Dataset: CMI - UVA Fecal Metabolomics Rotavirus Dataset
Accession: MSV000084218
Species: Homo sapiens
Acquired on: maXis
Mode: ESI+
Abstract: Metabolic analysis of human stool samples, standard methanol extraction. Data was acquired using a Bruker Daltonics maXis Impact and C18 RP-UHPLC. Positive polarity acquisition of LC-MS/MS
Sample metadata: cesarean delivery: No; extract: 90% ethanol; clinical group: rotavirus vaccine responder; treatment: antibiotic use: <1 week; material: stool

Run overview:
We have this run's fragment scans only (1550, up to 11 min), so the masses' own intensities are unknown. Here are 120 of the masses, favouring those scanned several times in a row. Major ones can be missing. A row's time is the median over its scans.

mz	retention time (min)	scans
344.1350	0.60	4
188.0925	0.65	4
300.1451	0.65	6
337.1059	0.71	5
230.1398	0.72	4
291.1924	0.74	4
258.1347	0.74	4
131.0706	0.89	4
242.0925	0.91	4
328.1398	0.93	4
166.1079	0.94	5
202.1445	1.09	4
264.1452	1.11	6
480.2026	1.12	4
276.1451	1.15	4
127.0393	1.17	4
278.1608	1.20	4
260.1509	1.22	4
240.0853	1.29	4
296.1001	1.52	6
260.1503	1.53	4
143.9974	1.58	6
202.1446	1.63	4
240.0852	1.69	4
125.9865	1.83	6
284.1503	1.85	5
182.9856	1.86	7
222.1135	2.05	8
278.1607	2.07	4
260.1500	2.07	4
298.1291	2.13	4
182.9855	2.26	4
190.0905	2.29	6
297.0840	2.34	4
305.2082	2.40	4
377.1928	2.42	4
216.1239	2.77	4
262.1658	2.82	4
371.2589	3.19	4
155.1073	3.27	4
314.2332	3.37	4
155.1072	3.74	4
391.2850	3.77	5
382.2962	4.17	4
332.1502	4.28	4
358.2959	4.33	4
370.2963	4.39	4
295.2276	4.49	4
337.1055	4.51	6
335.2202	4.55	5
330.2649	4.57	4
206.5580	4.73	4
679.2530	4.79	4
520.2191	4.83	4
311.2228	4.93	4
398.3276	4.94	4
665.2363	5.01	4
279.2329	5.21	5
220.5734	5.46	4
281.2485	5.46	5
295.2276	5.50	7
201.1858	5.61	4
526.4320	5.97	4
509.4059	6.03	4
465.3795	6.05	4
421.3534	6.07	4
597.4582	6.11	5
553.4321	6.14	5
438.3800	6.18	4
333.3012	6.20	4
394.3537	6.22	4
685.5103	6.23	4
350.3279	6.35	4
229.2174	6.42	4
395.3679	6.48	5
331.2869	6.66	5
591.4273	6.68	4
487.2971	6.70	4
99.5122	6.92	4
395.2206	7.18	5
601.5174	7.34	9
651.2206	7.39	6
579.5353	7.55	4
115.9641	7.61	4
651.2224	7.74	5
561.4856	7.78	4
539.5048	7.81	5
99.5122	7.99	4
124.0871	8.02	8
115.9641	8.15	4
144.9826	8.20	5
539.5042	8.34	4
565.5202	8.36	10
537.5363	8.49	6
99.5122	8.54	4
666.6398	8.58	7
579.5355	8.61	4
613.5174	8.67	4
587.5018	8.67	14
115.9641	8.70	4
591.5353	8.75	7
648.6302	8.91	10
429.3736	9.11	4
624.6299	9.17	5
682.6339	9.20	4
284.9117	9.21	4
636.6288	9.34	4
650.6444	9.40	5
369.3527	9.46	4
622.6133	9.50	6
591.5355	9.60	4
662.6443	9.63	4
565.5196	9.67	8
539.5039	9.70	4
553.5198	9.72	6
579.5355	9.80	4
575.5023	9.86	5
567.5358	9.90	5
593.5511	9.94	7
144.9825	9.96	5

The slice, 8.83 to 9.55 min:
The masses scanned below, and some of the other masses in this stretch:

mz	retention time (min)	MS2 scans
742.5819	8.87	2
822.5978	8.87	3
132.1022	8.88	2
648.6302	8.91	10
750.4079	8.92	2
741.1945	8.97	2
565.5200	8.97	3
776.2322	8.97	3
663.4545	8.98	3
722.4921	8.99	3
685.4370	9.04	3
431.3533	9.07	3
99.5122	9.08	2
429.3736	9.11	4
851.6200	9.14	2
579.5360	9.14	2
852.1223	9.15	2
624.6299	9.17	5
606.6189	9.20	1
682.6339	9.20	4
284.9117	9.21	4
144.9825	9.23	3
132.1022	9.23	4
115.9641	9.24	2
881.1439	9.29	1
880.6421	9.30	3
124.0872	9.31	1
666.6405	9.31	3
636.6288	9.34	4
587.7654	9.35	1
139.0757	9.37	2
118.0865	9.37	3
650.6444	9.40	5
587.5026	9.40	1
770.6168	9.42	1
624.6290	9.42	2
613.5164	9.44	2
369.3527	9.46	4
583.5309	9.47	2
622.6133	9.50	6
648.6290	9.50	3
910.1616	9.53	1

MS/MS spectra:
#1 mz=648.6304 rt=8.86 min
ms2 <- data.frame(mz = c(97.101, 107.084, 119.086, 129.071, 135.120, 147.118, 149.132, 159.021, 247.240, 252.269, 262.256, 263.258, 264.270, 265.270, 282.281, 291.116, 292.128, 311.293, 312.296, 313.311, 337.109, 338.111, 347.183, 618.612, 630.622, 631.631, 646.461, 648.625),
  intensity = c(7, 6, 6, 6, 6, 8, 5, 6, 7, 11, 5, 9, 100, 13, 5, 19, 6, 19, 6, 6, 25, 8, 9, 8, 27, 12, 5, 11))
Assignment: Assigned product ions: 630.622 C42H80NO2+, 264.270 C18H34N+, 252.269 C17H34N+, 147.118 C11H15+. ceramide; Cer 18:1;O2/24:1; C42H81NO3; [M+H]+. Double-bond positions are not determined.

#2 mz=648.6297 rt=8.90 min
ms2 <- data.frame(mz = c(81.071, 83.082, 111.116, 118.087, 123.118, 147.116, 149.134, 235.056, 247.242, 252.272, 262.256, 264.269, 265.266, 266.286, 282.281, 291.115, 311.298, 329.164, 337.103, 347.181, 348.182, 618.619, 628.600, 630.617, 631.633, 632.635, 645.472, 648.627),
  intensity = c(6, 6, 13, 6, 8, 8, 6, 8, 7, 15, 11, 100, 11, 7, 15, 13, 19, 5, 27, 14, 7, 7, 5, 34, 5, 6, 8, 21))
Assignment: Fragment formulas: 630.617 C42H80NO2+, 282.281 C18H36NO+, 264.269 C18H34N+. Lipid: Cer 18:1;O2/24:1 (C42H81NO3, [M+H]+). Double-bond positions are not determined.

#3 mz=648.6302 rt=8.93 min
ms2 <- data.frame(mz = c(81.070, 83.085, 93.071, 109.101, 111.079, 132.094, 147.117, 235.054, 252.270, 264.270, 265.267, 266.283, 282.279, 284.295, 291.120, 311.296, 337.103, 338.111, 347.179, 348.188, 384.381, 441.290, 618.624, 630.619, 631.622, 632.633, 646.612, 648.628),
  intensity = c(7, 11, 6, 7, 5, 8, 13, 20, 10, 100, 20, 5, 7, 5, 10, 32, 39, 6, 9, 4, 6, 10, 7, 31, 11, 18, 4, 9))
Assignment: Fragment formulas: 630.619 C42H80NO2+, 311.296 C20H39O2+, 264.270 C18H34N+, 252.270 C17H34N+, 147.117 C11H15+, 83.085 C6H11+. Level 3: Cer 18:1;O2/24:1 | C42H81NO3 | [M+H]+. Double-bond positions are not determined.

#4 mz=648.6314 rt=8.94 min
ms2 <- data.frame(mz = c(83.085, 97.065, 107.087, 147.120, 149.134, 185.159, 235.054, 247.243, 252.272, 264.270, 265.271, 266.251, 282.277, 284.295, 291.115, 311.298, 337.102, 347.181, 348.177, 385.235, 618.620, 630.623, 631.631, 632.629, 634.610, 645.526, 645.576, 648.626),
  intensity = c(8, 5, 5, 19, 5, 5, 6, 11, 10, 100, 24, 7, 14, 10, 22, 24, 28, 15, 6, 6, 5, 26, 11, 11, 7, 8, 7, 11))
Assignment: Fragments: 630.623 C42H80NO2+, 264.270 C18H34N+. The fragments point to ceramide: Cer 18:1;O2/24:1, C42H81NO3, [M+H]+.

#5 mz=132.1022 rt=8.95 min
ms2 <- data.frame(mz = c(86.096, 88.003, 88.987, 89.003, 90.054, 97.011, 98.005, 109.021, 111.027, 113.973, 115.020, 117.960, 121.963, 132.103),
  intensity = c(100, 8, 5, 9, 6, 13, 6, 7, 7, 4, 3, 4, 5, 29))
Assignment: Likely formula C6H13NO2 ([M+H]+, ion C6H14NO2+). Class: Carboxylic acids and derivatives.
Candidates for C6H13NO2 [M+H]+, with the chance of each: Leucine, CC(C)CC(N)C(=O)O 0.13 | Isoleucine, CCC(C)C(N)C(=O)O 0.06 | Norleucine, CCCCC(N)C(=O)O 0.04 | other 0.77

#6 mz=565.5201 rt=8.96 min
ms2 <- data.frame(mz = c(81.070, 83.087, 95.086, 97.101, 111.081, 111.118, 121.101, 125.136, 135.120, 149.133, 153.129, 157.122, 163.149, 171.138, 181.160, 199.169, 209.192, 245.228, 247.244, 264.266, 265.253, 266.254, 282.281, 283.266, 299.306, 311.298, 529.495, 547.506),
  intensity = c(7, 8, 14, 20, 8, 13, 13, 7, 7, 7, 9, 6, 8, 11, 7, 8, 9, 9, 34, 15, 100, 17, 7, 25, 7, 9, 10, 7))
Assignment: Fragment formulas: 265.253 C18H33O+, 247.244 C18H31+, 97.101 C7H13+, 95.086 C7H11+. Composition C36H69O4+; not identified further. Class: Fatty Acyls.

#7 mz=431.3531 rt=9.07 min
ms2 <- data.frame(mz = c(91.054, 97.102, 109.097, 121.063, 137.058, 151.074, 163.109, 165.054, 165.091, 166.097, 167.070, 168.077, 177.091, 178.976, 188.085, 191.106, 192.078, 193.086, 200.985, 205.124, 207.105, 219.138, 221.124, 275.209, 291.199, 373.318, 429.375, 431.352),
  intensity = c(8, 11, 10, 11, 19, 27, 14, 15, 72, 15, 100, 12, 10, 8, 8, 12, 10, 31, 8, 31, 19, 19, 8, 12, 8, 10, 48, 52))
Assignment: Peaks explained: 193.086 C11H13O3+, 167.070 C9H11O3+, 165.091 C10H13O2+. Ion formula probably C28H47O3+.

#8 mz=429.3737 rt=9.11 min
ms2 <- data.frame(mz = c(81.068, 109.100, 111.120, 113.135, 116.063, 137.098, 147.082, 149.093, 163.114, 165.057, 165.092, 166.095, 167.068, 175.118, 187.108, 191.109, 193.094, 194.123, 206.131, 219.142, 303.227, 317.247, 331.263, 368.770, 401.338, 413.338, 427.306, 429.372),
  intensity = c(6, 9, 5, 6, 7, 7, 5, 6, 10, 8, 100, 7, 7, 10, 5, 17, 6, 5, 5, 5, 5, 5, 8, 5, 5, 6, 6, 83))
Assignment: Fragment formulas: 331.263 C22H35O2+, 317.247 C21H33O2+, 165.092 C10H13O2+. Composition C29H49O2+; not identified further.

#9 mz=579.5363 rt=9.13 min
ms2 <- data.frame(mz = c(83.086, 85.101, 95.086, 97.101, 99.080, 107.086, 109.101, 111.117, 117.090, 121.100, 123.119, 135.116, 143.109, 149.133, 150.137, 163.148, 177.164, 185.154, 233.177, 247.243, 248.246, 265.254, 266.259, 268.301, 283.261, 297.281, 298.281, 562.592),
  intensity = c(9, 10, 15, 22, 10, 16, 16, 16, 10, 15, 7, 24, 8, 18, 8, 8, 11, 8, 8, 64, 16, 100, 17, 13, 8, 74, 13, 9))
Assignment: Fragment formulas: 297.281 C19H37O2+, 265.254 C18H33O+. Ion formula probably C37H71O4+.

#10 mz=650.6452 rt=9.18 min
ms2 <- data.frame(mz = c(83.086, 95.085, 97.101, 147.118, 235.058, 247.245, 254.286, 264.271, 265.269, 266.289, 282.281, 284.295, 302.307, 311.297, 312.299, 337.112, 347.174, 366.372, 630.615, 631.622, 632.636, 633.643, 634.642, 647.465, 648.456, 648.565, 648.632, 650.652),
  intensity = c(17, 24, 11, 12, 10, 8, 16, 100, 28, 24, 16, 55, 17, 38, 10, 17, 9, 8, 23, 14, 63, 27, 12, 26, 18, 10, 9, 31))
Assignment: Assigned ions: 632.636 C42H82NO2+, 284.295 C18H38NO+. [M+H]+ of Cer 18:1;O2/24:0, C42H83NO3 (rule-based lipid annotation). Double-bond positions are not determined.

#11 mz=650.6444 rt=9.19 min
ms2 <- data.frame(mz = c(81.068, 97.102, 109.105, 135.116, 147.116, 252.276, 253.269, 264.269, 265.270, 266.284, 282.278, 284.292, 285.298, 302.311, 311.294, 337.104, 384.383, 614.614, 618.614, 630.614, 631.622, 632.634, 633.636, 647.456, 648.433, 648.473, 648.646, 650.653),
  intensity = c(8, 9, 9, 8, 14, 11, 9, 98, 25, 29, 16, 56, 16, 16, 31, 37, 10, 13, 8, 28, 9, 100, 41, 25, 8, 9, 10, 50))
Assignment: Fragments: 632.634 C42H82NO2+, 264.269 C18H34N+. ceramide; Cer 18:1;O2/24:0; C42H83NO3; [M+H]+. Double-bond positions are not determined.

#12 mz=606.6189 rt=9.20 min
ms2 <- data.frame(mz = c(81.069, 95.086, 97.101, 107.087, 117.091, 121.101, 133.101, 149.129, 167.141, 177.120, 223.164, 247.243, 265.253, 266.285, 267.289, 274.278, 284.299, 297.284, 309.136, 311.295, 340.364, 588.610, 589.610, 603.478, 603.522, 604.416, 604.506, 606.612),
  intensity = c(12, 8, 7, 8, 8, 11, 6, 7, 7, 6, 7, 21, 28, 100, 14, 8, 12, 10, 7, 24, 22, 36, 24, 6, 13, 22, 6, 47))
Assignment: Composition C40H80NO2+; not identified further.
Candidates for C40H79NO2 [M+H]+, with the chance of each: N-[(E,2S,3R)-3-hydroxyoctadec-4-en-2-yl]docosanamide, CCCCCCCCCCCCCC=CC(O)C(C)NC(=O)CCCCCCCCCCCCCCCCCCCCC 0.20 | other 0.80

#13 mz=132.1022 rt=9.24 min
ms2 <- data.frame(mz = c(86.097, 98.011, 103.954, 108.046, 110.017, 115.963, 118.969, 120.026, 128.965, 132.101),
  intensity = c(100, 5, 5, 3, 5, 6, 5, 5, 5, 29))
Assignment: Likely formula C6H13NO2 ([M+H]+, ion C6H14NO2+). Class: Carboxylic acids and derivatives.
Candidates for C6H13NO2 [M+H]+, with the chance of each: Isoleucine, CCC(C)C(N)C(=O)O 0.21 | Leucine, CC(C)CC(N)C(=O)O 0.06 | other 0.73

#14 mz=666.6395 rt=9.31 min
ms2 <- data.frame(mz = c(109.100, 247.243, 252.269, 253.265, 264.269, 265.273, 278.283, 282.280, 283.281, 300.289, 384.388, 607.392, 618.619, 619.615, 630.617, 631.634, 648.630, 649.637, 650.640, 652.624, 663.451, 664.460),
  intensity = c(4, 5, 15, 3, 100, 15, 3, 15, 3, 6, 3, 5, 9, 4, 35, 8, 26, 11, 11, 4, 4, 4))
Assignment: The precursor loses H2O (water) to 648.630, H4O2 (two waters) to 630.617. Diagnostic: 264.269 d18:1 sphingoid base. [M+H]+ of C42H83NO4. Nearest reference: Cer 42:1;O3; the fit is partial. Compound class: ceramide.

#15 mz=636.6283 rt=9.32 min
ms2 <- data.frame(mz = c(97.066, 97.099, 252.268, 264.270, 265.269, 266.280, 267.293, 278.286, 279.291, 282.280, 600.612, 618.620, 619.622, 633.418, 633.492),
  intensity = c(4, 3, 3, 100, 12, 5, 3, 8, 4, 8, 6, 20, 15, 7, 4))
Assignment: Assigned ions: 618.620 C41H80NO2+, 600.612 C41H78NO+, 282.280 C18H36NO+, 264.270 C18H34N+. [M+H]+ of Cer 18:1;O2/23:0, C41H81NO3 (rule-based lipid annotation).

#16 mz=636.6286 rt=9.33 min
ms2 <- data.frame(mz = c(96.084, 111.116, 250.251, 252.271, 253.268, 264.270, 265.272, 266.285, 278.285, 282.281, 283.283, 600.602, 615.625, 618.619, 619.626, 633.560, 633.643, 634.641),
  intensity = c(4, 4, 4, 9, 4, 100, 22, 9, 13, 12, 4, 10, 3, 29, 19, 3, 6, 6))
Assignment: Assigned ions: 618.619 C41H80NO2+, 278.285 C19H36N+, 264.270 C18H34N+. Fragments are those of a ceramide. Mass fits Cer 18:1;O2/23:0, C41H81NO3, as [M+H]+. Double-bond positions are not determined.

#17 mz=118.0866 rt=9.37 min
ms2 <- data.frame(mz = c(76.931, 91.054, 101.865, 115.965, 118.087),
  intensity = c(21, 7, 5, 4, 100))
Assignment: Composition C5H12NO2+; not identified further.

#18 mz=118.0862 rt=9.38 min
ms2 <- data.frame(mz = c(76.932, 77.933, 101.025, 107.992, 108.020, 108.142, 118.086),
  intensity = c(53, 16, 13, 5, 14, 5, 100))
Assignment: Ion formula probably C5H12NO2+.

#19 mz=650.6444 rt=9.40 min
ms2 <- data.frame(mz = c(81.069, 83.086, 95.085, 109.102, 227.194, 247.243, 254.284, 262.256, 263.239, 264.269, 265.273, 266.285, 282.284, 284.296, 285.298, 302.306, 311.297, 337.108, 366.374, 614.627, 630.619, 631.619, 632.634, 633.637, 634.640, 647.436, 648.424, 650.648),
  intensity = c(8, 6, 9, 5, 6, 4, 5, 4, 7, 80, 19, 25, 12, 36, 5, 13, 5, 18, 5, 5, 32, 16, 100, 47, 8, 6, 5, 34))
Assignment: Ion formula probably C42H84NO3+. A better scan would help confirm this.

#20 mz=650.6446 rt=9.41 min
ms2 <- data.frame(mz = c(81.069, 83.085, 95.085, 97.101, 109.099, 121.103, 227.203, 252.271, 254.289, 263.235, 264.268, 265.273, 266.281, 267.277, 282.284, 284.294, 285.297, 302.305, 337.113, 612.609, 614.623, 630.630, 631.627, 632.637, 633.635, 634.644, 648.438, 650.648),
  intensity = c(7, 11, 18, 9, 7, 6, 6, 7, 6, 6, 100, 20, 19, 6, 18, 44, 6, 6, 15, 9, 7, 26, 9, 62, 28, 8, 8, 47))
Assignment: Ion formula probably C42H84NO3+. A better scan would help confirm this.

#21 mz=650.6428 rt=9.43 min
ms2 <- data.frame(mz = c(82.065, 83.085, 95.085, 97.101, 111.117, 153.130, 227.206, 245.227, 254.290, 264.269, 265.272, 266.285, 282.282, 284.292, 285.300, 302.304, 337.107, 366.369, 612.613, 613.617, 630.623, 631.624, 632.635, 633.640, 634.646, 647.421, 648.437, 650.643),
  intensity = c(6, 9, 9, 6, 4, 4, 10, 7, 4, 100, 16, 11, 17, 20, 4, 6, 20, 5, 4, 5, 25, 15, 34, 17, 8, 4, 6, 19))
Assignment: Fragment formulas: 632.635 C42H82NO2+, 266.285 C18H36N+, 264.269 C18H34N+. Fragments are those of a ceramide. Mass fits Cer 18:1;O2/24:0, C42H83NO3, as [M+H]+.

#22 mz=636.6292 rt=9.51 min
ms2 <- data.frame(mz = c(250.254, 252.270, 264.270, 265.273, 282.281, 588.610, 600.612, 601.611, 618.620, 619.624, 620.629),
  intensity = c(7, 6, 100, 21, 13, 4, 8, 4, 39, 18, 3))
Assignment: Assigned product ions: 618.620 C41H80NO2+, 282.281 C18H36NO+, 264.270 C18H34N+. [M+H]+ of Cer 18:1;O2/23:0, C41H81NO3 (rule-based lipid annotation).

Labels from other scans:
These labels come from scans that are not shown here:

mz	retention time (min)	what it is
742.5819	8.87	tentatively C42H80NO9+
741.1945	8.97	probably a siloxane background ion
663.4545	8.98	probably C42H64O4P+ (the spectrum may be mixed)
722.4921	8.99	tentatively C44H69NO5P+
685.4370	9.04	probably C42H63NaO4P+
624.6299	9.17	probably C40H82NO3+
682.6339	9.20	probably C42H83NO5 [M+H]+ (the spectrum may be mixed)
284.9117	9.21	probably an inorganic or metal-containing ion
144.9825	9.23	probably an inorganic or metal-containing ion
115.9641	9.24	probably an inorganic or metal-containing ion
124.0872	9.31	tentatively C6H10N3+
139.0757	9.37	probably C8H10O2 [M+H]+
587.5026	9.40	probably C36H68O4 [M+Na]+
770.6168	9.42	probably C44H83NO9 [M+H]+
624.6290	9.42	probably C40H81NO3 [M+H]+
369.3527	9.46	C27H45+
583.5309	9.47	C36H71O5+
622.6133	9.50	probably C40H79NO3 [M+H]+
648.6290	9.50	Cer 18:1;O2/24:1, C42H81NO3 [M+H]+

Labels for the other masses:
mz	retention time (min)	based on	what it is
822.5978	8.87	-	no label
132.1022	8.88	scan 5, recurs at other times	probably C6H13NO2 [M+H]+ (perhaps background, or a peak's tail)
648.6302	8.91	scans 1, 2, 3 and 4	Cer 18:1;O2/24:1, C42H81NO3 [M+H]+
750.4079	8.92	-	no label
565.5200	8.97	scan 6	C36H69O4+
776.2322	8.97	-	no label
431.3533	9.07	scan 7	tentatively C28H47O3+
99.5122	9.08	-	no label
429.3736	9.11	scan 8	C29H49O2+
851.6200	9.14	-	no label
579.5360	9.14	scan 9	tentatively C37H71O4+
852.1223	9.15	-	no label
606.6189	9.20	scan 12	C40H80NO2+
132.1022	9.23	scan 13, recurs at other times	probably C6H13NO2 [M+H]+ (perhaps background, or a peak's tail)
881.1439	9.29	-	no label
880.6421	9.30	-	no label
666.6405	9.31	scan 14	tentatively Cer 42:1;O3 or an isomer, C42H83NO4 [M+H]+
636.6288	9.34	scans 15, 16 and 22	Cer 18:1;O2/23:0, C41H81NO3 [M+H]+
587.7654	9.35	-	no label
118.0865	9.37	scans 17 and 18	probably C5H12NO2+
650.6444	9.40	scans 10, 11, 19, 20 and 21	Cer 18:1;O2/24:0, C42H83NO3 [M+H]+
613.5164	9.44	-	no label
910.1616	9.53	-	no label